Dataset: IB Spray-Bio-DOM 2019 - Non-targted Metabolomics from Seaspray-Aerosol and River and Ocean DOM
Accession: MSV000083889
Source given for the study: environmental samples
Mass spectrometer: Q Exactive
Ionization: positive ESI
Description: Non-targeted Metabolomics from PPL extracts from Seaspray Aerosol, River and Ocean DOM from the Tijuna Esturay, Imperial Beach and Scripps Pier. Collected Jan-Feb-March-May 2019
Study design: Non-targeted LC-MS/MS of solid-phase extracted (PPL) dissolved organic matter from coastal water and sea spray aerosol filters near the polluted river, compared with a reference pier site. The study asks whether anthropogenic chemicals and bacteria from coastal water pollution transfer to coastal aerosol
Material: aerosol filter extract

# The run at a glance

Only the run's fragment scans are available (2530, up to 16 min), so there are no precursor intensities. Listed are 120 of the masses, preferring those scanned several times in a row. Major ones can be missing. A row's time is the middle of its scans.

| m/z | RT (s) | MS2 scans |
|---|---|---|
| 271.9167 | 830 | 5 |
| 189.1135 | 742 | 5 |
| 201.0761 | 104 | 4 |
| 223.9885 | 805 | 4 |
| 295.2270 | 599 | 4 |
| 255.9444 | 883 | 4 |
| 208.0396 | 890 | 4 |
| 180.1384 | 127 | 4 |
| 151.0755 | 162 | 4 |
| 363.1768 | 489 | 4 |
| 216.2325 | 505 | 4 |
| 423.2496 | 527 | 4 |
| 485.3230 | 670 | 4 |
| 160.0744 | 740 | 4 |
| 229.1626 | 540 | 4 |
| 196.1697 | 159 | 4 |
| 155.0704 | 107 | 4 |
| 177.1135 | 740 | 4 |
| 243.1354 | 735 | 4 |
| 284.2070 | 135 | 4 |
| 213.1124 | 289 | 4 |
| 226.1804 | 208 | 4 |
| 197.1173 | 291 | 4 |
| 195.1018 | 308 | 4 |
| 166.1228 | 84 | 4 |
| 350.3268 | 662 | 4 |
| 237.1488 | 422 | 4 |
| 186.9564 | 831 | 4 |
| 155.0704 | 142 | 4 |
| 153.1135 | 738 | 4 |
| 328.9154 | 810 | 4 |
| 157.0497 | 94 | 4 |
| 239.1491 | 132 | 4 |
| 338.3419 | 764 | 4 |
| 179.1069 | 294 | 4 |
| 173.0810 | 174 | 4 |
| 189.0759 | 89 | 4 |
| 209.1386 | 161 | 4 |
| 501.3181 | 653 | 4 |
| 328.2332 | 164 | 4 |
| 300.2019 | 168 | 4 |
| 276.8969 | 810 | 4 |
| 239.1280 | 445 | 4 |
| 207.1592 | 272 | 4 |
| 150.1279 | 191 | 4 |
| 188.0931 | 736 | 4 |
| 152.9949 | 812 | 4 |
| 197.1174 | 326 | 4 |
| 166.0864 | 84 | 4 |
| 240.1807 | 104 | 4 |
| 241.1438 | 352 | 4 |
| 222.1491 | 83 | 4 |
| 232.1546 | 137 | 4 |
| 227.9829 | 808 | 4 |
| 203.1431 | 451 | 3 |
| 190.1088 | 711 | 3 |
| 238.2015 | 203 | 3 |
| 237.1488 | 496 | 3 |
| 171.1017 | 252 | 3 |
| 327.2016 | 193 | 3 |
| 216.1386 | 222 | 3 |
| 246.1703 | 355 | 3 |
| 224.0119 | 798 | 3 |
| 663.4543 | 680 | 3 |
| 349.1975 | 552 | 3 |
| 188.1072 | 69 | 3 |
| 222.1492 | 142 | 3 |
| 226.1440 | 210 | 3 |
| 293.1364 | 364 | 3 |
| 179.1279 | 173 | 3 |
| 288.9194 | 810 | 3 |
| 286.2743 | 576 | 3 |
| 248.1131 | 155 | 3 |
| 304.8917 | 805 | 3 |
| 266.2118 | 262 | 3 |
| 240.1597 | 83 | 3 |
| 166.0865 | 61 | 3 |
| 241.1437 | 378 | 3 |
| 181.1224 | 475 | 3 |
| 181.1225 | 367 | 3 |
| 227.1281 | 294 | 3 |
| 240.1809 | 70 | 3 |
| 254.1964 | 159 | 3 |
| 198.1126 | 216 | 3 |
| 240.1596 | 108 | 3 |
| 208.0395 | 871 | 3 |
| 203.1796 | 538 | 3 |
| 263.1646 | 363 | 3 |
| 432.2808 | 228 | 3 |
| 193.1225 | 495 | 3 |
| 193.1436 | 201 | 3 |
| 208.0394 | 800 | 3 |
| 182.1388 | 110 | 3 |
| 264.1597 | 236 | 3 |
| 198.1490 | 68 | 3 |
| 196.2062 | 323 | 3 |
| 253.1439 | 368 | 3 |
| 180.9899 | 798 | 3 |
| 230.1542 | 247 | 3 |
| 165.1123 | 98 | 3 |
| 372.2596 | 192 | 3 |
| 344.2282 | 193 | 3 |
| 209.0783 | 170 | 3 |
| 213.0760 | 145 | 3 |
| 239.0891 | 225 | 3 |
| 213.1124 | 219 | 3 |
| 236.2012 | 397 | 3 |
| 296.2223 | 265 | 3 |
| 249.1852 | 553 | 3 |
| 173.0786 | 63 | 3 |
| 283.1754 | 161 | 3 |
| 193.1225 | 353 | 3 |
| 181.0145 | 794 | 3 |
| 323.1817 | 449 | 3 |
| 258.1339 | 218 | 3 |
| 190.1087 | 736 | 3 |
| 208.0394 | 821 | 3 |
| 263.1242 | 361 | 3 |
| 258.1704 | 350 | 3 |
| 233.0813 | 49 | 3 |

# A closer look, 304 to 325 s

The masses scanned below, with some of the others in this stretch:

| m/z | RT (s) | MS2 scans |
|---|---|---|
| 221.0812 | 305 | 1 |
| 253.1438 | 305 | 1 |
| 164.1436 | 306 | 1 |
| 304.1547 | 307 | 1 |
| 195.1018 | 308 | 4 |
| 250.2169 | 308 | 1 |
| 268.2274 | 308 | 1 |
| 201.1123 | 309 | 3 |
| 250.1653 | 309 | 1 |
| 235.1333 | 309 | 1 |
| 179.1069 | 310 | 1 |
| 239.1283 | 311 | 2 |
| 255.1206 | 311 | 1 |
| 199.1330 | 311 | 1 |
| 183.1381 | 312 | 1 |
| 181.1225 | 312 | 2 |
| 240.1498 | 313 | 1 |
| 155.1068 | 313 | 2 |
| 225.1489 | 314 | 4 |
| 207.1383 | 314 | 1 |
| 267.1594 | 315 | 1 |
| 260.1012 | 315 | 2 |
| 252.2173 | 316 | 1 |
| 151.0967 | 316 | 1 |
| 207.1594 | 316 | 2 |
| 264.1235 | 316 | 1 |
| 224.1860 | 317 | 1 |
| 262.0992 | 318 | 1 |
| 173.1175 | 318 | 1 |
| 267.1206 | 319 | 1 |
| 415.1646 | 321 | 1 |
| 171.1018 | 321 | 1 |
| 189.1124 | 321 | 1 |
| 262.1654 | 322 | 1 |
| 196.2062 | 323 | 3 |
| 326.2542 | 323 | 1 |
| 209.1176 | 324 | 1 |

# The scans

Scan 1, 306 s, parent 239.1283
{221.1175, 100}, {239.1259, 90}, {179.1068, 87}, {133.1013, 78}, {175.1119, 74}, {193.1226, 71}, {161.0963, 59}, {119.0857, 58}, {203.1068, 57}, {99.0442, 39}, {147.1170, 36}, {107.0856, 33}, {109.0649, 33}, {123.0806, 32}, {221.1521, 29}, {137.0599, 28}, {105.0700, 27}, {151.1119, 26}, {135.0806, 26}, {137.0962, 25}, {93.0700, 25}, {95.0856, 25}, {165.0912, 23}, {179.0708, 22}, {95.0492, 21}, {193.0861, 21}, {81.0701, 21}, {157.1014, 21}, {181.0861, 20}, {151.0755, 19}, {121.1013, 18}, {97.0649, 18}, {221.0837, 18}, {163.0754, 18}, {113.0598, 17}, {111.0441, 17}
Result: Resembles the [M+H-H2O]+ spectrum of artemisinin (CC1CCC2C(C)C(=O)OC3OC4(C)CCC1C32OO4, m/z 265.1434); the precursor differs by -C2H2. 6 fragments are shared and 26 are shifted. That gives C13H19O4+. Treat the relationship as a lead only.
Fragment ions:
81.0701 C6H9+ loss of C7H10O4
93.0700 C7H9+ loss of C6H10O4
95.0492 C6H7O+ loss of C7H12O3
95.0856 C7H11+ loss of C6H8O4
97.0649 C6H9O+ loss of C7H10O3
99.0442 C5H7O2+ loss of C8H12O2
105.0700 C8H9+ loss of C5H10O4
107.0856 C8H11+ loss of C5H8O4
109.0649 C7H9O+ loss of C6H10O3
119.0857 C9H11+ loss of C4H8O4
135.0806 C9H11O+ loss of C4H8O3
137.0962 C9H13O+ loss of C4H6O3
147.1170 C11H15+ loss of C2H4O4
151.0755 C9H11O2+ loss of C4H8O2
151.1119 C10H15O+ loss of C3H4O3
157.1014 C12H13+
161.0963 C11H13O+ loss of C2H6O3
163.0754 C10H11O2+ loss of C3H8O2
165.0912 C10H13O2+ loss of C3H6O2
175.1119 C12H15O+ loss of CH2O2 + H2O
179.1068 C11H15O2+ loss of C2H4O2
181.0861 C10H13O3+ loss of C3H6O
193.1226 C12H17O2+ loss of CH2O2
203.1068 C13H15O2+ loss of 2 H2O
221.1175 C13H17O3+ loss of H2O
239.1259 C13H19O4+ precursor

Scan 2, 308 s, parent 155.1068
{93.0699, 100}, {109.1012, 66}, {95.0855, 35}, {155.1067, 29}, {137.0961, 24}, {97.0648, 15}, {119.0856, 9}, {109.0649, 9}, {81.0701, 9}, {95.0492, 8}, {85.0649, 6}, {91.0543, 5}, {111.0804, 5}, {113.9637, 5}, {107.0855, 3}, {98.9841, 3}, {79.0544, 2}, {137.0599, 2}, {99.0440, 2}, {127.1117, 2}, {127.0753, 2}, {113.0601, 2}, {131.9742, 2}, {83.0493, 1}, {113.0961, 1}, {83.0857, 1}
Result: Ion formula C9H15O2+; adduct and structure open. Estimated probability 1.00.
Fragment ions:
81.0701 C6H9+ loss of C3H6O2
85.0649 C5H9O+ loss of C4H6O
91.0543 C7H7+
93.0699 C7H9+ loss of C2H6O2
95.0492 C6H7O+ loss of C3H8O
95.0855 C7H11+ loss of C2H4O2
97.0648 C6H9O+ loss of C3H6O
109.0649 C7H9O+ loss of C2H6O
109.1012 C8H13+ loss of CH2O2
111.0804 C7H11O+ loss of C2H4O
119.0856 C9H11+ loss of 2 H2O
137.0961 C9H13O+ loss of H2O
155.1067 C9H15O2+ precursor

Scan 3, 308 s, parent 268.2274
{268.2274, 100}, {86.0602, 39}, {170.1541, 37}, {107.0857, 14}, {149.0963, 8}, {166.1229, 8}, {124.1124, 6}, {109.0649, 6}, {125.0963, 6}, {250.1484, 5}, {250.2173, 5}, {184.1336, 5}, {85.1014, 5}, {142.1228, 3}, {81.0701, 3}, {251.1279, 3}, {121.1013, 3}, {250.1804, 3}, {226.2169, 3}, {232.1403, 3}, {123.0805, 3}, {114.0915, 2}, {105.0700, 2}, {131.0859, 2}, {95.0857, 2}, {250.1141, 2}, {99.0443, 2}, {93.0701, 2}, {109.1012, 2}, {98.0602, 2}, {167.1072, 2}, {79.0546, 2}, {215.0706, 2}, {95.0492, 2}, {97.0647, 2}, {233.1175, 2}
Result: Ion formula C16H30NO2+; adduct and structure open. Estimated probability 0.98.
Fragment ions:
79.0546 C6H7+ loss of C10H23NO2
81.0701 C6H9+ loss of C10H21NO2
85.1014 C6H13+ loss of C10H17NO2
86.0602 C4H8NO+ loss of C12H22O
93.0701 C7H9+ loss of C9H21NO2
95.0492 C6H7O+ loss of C10H23NO
95.0857 C7H11+ loss of C9H19NO2
97.0647 C6H9O+ loss of C10H21NO
98.0602 C5H8NO+ loss of C11H22O
99.0443 C5H7O2+ loss of C11H23N
105.0700 C8H9+
107.0857 C8H11+ loss of C8H19NO2
109.0649 C7H9O+ loss of C9H21NO
109.1012 C8H13+ loss of C8H17NO2
114.0915 C6H12NO+ loss of C10H18O
124.1124 C8H14N+ loss of C8H16O2
125.0963 C8H13O+ loss of C8H17NO
131.0859 C10H11+
142.1228 C8H16NO+ loss of C8H14O
166.1229 C10H16NO+ loss of C6H14O
167.1072 C10H15O2+ loss of C6H15N
170.1541 C10H20NO+ loss of C6H10O
184.1336 C10H18NO2+ loss of C6H12
226.2169 C14H28NO+ loss of C2H2O
250.2173 C16H28NO+ loss of H2O
268.2274 C16H30NO2+ precursor

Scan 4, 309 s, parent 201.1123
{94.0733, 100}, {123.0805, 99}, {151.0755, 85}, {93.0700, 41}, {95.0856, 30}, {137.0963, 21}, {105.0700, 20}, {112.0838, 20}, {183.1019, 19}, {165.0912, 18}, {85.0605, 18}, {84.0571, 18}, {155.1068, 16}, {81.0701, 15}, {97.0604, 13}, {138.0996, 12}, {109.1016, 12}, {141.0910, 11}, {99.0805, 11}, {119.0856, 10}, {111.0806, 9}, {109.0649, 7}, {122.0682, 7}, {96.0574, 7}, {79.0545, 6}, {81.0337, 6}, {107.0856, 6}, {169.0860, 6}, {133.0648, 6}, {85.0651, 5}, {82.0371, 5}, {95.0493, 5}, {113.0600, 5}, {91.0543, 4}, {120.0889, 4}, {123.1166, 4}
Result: C10H17O4+; most likely C10H16O4 as [M+H]+. No structure assigned. Estimated probability 0.80.
Fragment ions:
79.0545 C6H7+ loss of C4H10O4
81.0337 C5H5O+ loss of C5H12O3
81.0701 C6H9+ loss of C4H8O4
85.0651 C5H9O+ loss of C5H8O3
91.0543 C7H7+
93.0700 C7H9+ loss of C3H8O4
95.0493 C6H7O+ loss of C4H10O3
95.0856 C7H11+ loss of C3H6O4
99.0805 C6H11O+ loss of C4H6O3
105.0700 C8H9+
107.0856 C8H11+ loss of C2H6O4
109.0649 C7H9O+ loss of C3H8O3
109.1016 C8H13+ loss of C2H4O4
111.0806 C7H11O+ loss of C3H6O3
113.0600 C6H9O2+ loss of C4H8O2
119.0856 C9H11+
123.1166 C9H15+ loss of CH2O4
133.0648 C9H9O+
137.0963 C9H13O+ loss of CH2O2 + H2O
141.0910 C8H13O2+ loss of C2H4O2
151.0755 C9H11O2+
155.1068 C9H15O2+ loss of CH2O2
165.0912 C10H13O2+ loss of 2 H2O
169.0860 C9H13O3+ loss of CH4O
183.1019 C10H15O3+ loss of H2O

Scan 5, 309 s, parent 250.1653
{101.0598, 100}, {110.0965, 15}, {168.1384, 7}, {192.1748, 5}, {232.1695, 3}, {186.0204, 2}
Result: Best ion formula, uncertain: C11H24NO5+. Estimated probability 0.51.
Fragment ions:
101.0598 C5H9O2+ loss of C6H15NO3
110.0965 C7H12N+
168.1384 C10H18NO+

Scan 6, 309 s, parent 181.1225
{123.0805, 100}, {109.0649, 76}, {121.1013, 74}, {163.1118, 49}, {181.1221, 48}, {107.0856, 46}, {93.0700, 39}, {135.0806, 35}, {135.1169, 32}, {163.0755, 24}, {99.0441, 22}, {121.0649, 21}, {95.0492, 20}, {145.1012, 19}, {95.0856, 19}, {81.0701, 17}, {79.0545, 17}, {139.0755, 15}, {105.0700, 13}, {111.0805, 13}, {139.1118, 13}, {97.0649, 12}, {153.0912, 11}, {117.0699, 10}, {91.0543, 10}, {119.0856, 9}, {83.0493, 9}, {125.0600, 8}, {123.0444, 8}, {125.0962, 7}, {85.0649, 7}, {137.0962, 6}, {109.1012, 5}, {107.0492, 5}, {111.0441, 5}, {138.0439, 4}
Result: Ion formula C11H17O2+; adduct and structure open. Estimated probability 1.00.
Fragment ions:
79.0545 C6H7+ loss of C5H10O2
81.0701 C6H9+ loss of C5H8O2
83.0493 C5H7O+ loss of C6H10O
85.0649 C5H9O+ loss of C6H8O
91.0543 C7H7+ loss of C4H10O2
93.0700 C7H9+ loss of C4H8O2
95.0492 C6H7O+ loss of C5H10O
95.0856 C7H11+ loss of C4H6O2
97.0649 C6H9O+ loss of C5H8O
99.0441 C5H7O2+ loss of C6H10
105.0700 C8H9+ loss of C3H8O2
107.0492 C7H7O+ loss of C4H10O
107.0856 C8H11+ loss of C3H6O2
109.0649 C7H9O+ loss of C4H8O
109.1012 C8H13+ loss of C3H4O2
111.0441 C6H7O2+ loss of C5H10
111.0805 C7H11O+ loss of C4H6O
117.0699 C9H9+
119.0856 C9H11+ loss of C2H6O2
121.0649 C8H9O+ loss of C3H8O
123.0444 C7H7O2+ loss of C4H10
125.0600 C7H9O2+ loss of C4H8
125.0962 C8H13O+ loss of C3H4O
135.0806 C9H11O+ loss of C2H6O
135.1169 C10H15+ loss of CH2O2
137.0962 C9H13O+ loss of C2H4O
139.0755 C8H11O2+ loss of C3H6
139.1118 C9H15O+ loss of C2H2O
145.1012 C11H13+ loss of 2 H2O
153.0912 C9H13O2+ loss of C2H4
163.1118 C11H15O+ loss of H2O
181.1221 C11H17O2+ precursor

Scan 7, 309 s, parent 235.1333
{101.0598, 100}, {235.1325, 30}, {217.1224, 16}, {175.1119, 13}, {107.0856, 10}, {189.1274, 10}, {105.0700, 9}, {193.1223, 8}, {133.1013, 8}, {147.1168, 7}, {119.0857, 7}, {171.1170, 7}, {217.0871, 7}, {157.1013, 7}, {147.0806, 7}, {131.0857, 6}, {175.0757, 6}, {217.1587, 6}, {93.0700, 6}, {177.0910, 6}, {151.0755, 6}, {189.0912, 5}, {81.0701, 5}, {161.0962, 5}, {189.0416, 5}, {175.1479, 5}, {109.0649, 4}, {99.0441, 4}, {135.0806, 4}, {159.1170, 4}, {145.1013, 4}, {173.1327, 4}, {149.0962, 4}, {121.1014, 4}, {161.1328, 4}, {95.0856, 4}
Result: Ion formula C14H19O3+; adduct and structure open. Estimated probability 1.00.
Fragment ions:
81.0701 C6H9+ loss of C8H10O3
93.0700 C7H9+ loss of C7H10O3
99.0441 C5H7O2+ loss of C9H12O
101.0598 C5H9O2+ loss of C9H10O
105.0700 C8H9+ loss of C6H10O3
107.0856 C8H11+ loss of C6H8O3
109.0649 C7H9O+ loss of C7H10O2
119.0857 C9H11+ loss of C5H8O3
131.0857 C10H11+ loss of C4H8O3
135.0806 C9H11O+ loss of C5H8O2
145.1013 C11H13+ loss of C3H6O3
147.0806 C10H11O+ loss of C4H8O2
147.1168 C11H15+ loss of C3H4O3
151.0755 C9H11O2+ loss of C5H8O
157.1013 C12H13+ loss of C2H6O3
159.1170 C12H15+ loss of C2H4O3
161.0962 C11H13O+ loss of C3H6O2
171.1170 C13H15+ loss of CH2O2 + H2O
175.0757 C11H11O2+ loss of C3H8O
175.1119 C12H15O+ loss of C2H4O2
177.0910 C11H13O2+ loss of C3H6O
189.0912 C12H13O2+ loss of C2H6O
189.1274 C13H17O+ loss of CH2O2
193.1223 C12H17O2+ loss of C2H2O
217.1224 C14H17O2+ loss of H2O
235.1325 C14H19O3+ precursor

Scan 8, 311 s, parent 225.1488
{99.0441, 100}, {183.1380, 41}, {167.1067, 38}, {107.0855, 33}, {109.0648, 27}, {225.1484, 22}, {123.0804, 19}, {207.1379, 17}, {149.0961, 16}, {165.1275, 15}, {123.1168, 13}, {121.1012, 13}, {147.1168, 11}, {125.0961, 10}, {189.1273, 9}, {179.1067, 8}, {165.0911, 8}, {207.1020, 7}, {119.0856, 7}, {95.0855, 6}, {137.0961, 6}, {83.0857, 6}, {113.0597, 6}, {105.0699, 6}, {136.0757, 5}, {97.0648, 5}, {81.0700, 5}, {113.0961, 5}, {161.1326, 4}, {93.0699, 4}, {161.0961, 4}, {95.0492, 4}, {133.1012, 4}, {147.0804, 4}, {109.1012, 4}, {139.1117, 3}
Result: Ion formula C13H21O3+; adduct and structure open. Estimated probability 1.00.
Fragment ions:
81.0700 C6H9+ loss of C7H12O3
83.0857 C6H11+ loss of C7H10O3
93.0699 C7H9+ loss of C6H12O3
95.0855 C7H11+ loss of C6H10O3
97.0648 C6H9O+ loss of C7H12O2
99.0441 C5H7O2+ loss of C8H14O
105.0699 C8H9+ loss of C5H12O3
107.0855 C8H11+ loss of C5H10O3
109.0648 C7H9O+ loss of C6H12O2
113.0597 C6H9O2+ loss of C7H12O
113.0961 C7H13O+ loss of C6H8O2
119.0856 C9H11+ loss of C4H10O3
123.1168 C9H15+ loss of C4H6O3
125.0961 C8H13O+ loss of C5H8O2
137.0961 C9H13O+ loss of C4H8O2
147.1168 C11H15+ loss of C2H6O3
149.0961 C10H13O+ loss of C3H8O2
161.0961 C11H13O+
161.1326 C12H17+ loss of CH2O2 + H2O
165.0911 C10H13O2+ loss of C3H8O
165.1275 C11H17O+ loss of C2H4O2
167.1067 C10H15O2+ loss of C3H6O
179.1067 C11H15O2+ loss of C2H6O
183.1380 C11H19O2+ loss of C2H2O
189.1273 C13H17O+ loss of 2 H2O
207.1379 C13H19O2+ loss of H2O
225.1484 C13H21O3+ precursor

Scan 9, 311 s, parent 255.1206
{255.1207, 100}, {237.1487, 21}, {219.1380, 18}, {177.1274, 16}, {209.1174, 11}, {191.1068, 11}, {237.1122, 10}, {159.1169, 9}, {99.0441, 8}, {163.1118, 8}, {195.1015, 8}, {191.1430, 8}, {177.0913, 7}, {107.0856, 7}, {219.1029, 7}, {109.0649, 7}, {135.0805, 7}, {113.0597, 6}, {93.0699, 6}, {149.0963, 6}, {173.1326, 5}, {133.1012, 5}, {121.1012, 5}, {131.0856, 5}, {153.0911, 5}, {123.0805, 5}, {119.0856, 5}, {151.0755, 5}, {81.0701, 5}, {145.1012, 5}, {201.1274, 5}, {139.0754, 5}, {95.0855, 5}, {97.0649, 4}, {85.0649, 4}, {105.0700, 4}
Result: Best ion formula, uncertain: C11H20NaO5+. This ion alone may not settle the call. Estimated probability 0.84.
Fragment ions:
81.0701 C6H9+ loss of C5H11NaO5
85.0649 C5H9O+ loss of C6H11NaO4
93.0699 C7H9+
95.0855 C7H11+ loss of C4H9NaO5
97.0649 C6H9O+ loss of C5H11NaO4
99.0441 C5H7O2+ loss of C6H13NaO3
105.0700 C8H9+
107.0856 C8H11+
109.0649 C7H9O+
113.0597 C6H9O2+ loss of C5H11NaO3
119.0856 C9H11+
131.0856 C10H11+
135.0805 C9H11O+
139.0754 C8H11O2+
149.0963 C10H13O+
151.0755 C9H11O2+
153.0911 C9H13O2+
163.1118 C11H15O+
177.0913 C11H13O2+
195.1015 C11H15O3+
255.1207 C11H20NaO5+ precursor

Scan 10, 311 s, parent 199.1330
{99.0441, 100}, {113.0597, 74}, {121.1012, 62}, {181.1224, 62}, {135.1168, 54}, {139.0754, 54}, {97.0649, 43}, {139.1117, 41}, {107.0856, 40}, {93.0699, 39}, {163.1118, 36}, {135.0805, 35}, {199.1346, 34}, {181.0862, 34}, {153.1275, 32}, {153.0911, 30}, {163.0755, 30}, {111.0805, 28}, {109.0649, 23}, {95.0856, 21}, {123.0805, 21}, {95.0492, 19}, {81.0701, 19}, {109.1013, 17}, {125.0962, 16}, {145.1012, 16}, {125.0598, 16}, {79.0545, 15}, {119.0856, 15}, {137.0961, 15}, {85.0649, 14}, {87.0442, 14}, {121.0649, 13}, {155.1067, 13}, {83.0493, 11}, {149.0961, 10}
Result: Ion formula C11H19O3+; adduct and structure open. Estimated probability 1.00.
Fragment ions:
79.0545 C6H7+ loss of C5H12O3
81.0701 C6H9+ loss of C5H10O3
83.0493 C5H7O+ loss of C6H12O2
85.0649 C5H9O+ loss of C6H10O2
87.0442 C4H7O2+ loss of C7H12O
93.0699 C7H9+ loss of C4H10O3
95.0492 C6H7O+ loss of C5H12O2
95.0856 C7H11+ loss of C4H8O3
97.0649 C6H9O+ loss of C5H10O2
99.0441 C5H7O2+ loss of C6H12O
107.0856 C8H11+ loss of C3H8O3
109.0649 C7H9O+ loss of C4H10O2
109.1013 C8H13+ loss of C3H6O3
111.0805 C7H11O+ loss of C4H8O2
113.0597 C6H9O2+ loss of C5H10O
119.0856 C9H11+
121.0649 C8H9O+
125.0598 C7H9O2+ loss of C4H10O
125.0962 C8H13O+ loss of C3H6O2
135.0805 C9H11O+
135.1168 C10H15+ loss of CH2O2 + H2O
137.0961 C9H13O+ loss of C2H6O2
139.0754 C8H11O2+ loss of C3H8O
139.1117 C9H15O+ loss of C2H4O2
145.1012 C11H13+ loss of 3 H2O
149.0961 C10H13O+
153.0911 C9H13O2+ loss of C2H6O
153.1275 C10H17O+ loss of CH2O2
155.1067 C9H15O2+ loss of C2H4O
163.1118 C11H15O+ loss of 2 H2O
181.1224 C11H17O2+ loss of H2O
199.1346 C11H19O3+ precursor

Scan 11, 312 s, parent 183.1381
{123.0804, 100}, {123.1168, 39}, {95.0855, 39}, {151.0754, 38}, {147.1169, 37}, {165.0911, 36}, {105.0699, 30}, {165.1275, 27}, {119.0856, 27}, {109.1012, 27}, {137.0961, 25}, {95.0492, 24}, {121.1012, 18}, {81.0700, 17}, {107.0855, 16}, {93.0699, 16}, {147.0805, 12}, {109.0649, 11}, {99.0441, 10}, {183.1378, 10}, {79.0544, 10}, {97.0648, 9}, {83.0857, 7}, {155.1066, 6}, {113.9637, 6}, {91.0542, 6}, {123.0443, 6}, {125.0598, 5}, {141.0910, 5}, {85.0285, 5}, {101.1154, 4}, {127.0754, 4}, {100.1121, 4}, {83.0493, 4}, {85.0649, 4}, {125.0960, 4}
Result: Ion formula C11H19O2+; adduct and structure open. Estimated probability 1.00.
Fragment ions:
79.0544 C6H7+ loss of C5H12O2
81.0700 C6H9+ loss of C5H10O2
83.0493 C5H7O+ loss of C6H12O
83.0857 C6H11+ loss of C5H8O2
85.0285 C4H5O2+ loss of C7H14
91.0542 C7H7+
93.0699 C7H9+ loss of C4H10O2
95.0492 C6H7O+ loss of C5H12O
95.0855 C7H11+ loss of C4H8O2
97.0648 C6H9O+ loss of C5H10O
99.0441 C5H7O2+ loss of C6H12
105.0699 C8H9+
107.0855 C8H11+ loss of C3H8O2
109.0649 C7H9O+ loss of C4H10O
109.1012 C8H13+ loss of C3H6O2
119.0856 C9H11+
123.1168 C9H15+ loss of C2H4O2
125.0598 C7H9O2+ loss of C4H10
127.0754 C7H11O2+ loss of C4H8
137.0961 C9H13O+ loss of C2H6O
141.0910 C8H13O2+ loss of C3H6
147.1169 C11H15+ loss of 2 H2O
155.1066 C9H15O2+ loss of C2H4
165.1275 C11H17O+ loss of H2O
183.1378 C11H19O2+ precursor

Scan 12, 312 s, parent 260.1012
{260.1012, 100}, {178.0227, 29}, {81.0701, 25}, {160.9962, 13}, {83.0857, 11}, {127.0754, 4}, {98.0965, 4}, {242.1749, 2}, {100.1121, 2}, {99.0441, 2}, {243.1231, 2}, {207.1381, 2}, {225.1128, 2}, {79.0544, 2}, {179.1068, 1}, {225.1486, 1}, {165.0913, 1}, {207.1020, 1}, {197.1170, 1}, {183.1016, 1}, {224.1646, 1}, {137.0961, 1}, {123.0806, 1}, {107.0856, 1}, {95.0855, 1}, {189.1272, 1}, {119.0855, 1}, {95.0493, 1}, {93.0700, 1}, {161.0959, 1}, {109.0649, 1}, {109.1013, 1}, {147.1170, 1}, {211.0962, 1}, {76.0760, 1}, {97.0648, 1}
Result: Fragments with one fitting formula: 127.0754 C7H11O2+, 99.0441 C5H7O2+, 98.0965 C6H12N+, 83.0857 C6H11+, 81.0701 C6H9+, 79.0544 C6H7+. No formula scored well. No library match.

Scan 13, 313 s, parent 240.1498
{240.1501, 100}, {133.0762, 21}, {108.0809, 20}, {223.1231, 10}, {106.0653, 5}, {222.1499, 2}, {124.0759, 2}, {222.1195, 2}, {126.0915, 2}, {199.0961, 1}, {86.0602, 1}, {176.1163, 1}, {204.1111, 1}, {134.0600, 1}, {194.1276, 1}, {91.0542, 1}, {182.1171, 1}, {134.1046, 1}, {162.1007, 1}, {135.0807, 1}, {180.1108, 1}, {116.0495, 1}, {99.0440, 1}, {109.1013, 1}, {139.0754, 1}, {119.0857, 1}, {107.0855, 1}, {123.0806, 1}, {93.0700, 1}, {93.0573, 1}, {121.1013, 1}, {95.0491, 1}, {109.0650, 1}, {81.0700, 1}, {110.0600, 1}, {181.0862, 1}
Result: Tentatively Ditolylguanidine, Cc1ccccc1N=C(N)Nc1ccccc1C (C15H17N3, [M+H]+). This spectrum alone may not be enough to confirm it. Estimated probability 0.67.
Fragment ions:
91.0542 C7H7+ loss of C8H11N3
106.0653 C7H8N+ loss of C8H10N2
108.0809 C7H10N+ loss of C8H8N2
109.1013 C8H13+ loss of C7H5N3
116.0495 C8H6N+ loss of C7H12N2
133.0762 C8H9N2+ loss of C7H9N
223.1231 C15H15N2+ loss of NH3
240.1501 C15H18N3+ precursor
Ranked candidates for C15H17N3 [M+H]+:
Ditolylguanidine, Cc1ccccc1N=C(N)Nc1ccccc1C: 67%
none of these: 33%

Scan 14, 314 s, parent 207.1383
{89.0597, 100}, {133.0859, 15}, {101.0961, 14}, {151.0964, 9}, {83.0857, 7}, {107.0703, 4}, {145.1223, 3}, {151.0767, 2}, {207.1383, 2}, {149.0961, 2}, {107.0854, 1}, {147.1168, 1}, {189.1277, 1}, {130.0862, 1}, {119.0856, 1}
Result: Ion formula C13H19O2+; adduct and structure open. Estimated probability 1.00.
Fragment ions:
83.0857 C6H11+ loss of C7H8O2
101.0961 C6H13O+ loss of C7H6O
207.1383 C13H19O2+ precursor

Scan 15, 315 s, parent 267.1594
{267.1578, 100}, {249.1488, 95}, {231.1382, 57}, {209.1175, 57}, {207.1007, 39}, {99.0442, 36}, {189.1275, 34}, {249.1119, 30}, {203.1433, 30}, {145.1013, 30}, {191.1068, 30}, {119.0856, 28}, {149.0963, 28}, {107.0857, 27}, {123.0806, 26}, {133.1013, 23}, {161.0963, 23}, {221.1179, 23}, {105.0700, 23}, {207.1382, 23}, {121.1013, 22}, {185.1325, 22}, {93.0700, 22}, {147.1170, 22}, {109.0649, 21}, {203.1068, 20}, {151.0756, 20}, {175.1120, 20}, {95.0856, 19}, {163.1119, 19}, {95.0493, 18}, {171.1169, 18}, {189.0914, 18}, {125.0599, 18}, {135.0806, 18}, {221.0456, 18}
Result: Ion formula C15H23O4+; adduct and structure open. Estimated probability 1.00.
Fragment ions:
93.0700 C7H9+ loss of C8H14O4
95.0493 C6H7O+ loss of C9H16O3
95.0856 C7H11+ loss of C8H12O4
99.0442 C5H7O2+ loss of C10H16O2
105.0700 C8H9+ loss of C7H14O4
107.0857 C8H11+ loss of C7H12O4
109.0649 C7H9O+ loss of C8H14O3
119.0856 C9H11+ loss of C6H12O4
125.0599 C7H9O2+ loss of C8H14O2
135.0806 C9H11O+ loss of C6H12O3
145.1013 C11H13+ loss of C4H10O4
147.1170 C11H15+ loss of C4H8O4
149.0963 C10H13O+ loss of C5H10O3
151.0756 C9H11O2+ loss of C6H12O2
161.0963 C11H13O+ loss of C4H10O3
163.1119 C11H15O+ loss of C4H8O3
171.1169 C13H15+
175.1120 C12H15O+ loss of C3H8O3
185.1325 C14H17+
189.0914 C12H13O2+
189.1275 C13H17O+ loss of C2H6O3
191.1068 C12H15O2+ loss of C3H8O2
203.1068 C13H15O2+
203.1433 C14H19O+ loss of CH2O2 + H2O
207.1382 C13H19O2+ loss of C2H4O2
209.1175 C12H17O3+ loss of C3H6O
221.1179 C13H17O3+ loss of C2H6O
231.1382 C15H19O2+ loss of 2 H2O
249.1488 C15H21O3+ loss of H2O
267.1578 C15H23O4+ precursor

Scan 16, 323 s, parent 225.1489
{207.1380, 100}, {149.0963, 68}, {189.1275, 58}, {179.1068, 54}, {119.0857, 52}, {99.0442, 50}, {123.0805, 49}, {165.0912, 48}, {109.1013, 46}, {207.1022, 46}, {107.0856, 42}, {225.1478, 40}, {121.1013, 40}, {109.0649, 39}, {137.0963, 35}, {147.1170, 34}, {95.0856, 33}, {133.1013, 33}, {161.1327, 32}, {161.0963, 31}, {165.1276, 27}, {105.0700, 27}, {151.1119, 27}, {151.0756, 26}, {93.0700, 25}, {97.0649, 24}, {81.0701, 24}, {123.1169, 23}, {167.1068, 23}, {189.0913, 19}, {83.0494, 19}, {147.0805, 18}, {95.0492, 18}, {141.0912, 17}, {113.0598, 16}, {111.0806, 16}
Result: C13H21O3+; most likely C13H20O3 as [M+H]+. No structure assigned. Estimated probability 0.88.
Fragment ions:
81.0701 C6H9+ loss of C7H12O3
83.0494 C5H7O+ loss of C8H14O2
93.0700 C7H9+ loss of C6H12O3
95.0492 C6H7O+ loss of C7H14O2
95.0856 C7H11+ loss of C6H10O3
97.0649 C6H9O+ loss of C7H12O2
99.0442 C5H7O2+ loss of C8H14O
105.0700 C8H9+ loss of C5H12O3
107.0856 C8H11+ loss of C5H10O3
109.0649 C7H9O+ loss of C6H12O2
109.1013 C8H13+ loss of C5H8O3
111.0806 C7H11O+ loss of C6H10O2
113.0598 C6H9O2+ loss of C7H12O
119.0857 C9H11+ loss of C4H10O3
123.1169 C9H15+ loss of C4H6O3
137.0963 C9H13O+ loss of C4H8O2
141.0912 C8H13O2+ loss of C5H8O
147.0805 C10H11O+
147.1170 C11H15+ loss of C2H6O3
149.0963 C10H13O+ loss of C3H8O2
151.0756 C9H11O2+ loss of C4H10O
151.1119 C10H15O+ loss of C3H6O2
161.0963 C11H13O+
161.1327 C12H17+ loss of CH2O2 + H2O
165.0912 C10H13O2+ loss of C3H8O
165.1276 C11H17O+ loss of C2H4O2
167.1068 C10H15O2+ loss of C3H6O
179.1068 C11H15O2+ loss of C2H6O
189.1275 C13H17O+ loss of 2 H2O
207.1380 C13H19O2+ loss of H2O
225.1478 C13H21O3+ precursor

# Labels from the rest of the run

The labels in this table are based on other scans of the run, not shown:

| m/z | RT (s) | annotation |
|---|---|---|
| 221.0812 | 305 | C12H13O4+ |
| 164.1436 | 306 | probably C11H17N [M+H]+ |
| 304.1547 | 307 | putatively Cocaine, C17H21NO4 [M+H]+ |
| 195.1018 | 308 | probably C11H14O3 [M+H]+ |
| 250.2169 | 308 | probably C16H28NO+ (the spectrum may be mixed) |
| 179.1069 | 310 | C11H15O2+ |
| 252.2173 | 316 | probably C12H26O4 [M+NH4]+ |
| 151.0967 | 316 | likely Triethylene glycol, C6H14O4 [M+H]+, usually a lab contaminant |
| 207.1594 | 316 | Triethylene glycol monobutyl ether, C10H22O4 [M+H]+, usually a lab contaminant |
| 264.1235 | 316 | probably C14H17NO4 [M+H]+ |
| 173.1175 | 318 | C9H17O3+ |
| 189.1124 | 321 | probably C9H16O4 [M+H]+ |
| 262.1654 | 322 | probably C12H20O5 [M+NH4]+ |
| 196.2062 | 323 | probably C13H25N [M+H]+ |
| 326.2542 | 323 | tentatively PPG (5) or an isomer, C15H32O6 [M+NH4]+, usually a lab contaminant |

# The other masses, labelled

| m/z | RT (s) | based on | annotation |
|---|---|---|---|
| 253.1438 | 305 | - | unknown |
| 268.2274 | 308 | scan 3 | C16H30NO2+ |
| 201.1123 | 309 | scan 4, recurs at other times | probably C10H16O4 [M+H]+ (perhaps background, or a peak's tail) |
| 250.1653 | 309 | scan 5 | tentatively C11H24NO5+ |
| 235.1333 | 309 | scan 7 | C14H19O3+ |
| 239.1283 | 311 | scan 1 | C13H19O4+ |
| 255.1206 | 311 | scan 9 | tentatively C11H20NaO5+ |
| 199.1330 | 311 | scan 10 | C11H19O3+ |
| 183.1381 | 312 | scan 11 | C11H19O2+ |
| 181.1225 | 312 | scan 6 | C11H17O2+ |
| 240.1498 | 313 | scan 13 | tentatively Ditolylguanidine, C15H17N3 [M+H]+, usually a lab contaminant |
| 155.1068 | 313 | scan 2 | C9H15O2+ |
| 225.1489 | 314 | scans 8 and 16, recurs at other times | probably C13H20O3 [M+H]+ (perhaps background, or a peak's tail) |
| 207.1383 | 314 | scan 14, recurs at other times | C13H19O2+ (perhaps background, or a peak's tail) |
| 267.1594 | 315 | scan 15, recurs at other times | C15H23O4+ (perhaps background, or a peak's tail) |
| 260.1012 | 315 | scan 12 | unknown |
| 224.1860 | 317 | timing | probably [M+NH4]+ of the molecule that gives 207.1594 (Triethylene glycol monobutyl ether), usually a lab contaminant |
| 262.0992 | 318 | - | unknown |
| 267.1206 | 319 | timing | probably [M+Na]+ of the molecule that gives 262.1654 (C12H20O5) |
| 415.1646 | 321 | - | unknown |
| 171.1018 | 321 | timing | probably [M+H-H2O]+ of the molecule that gives 189.1124 (C9H16O4) |
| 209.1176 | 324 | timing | probably [M+H-2H2O]+ of the molecule that gives 262.1654 (C12H20O5) |

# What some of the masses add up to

- At 316 s, 2 masses probably come from one molecule, Triethylene glycol monobutyl ether (C10H22O4), usually a lab contaminant: 207.1594 [M+H]+ and 224.1860 [M+NH4]+.
- At 321 s, 2 masses probably come from one molecule, C9H16O4: 189.1124 [M+H]+ and 171.1018 [M+H-H2O]+.
- At 322 s, 3 masses probably come from one molecule, C12H20O5: 262.1654 [M+NH4]+, 267.1206 [M+Na]+ and 209.1176 [M+H-2H2O]+.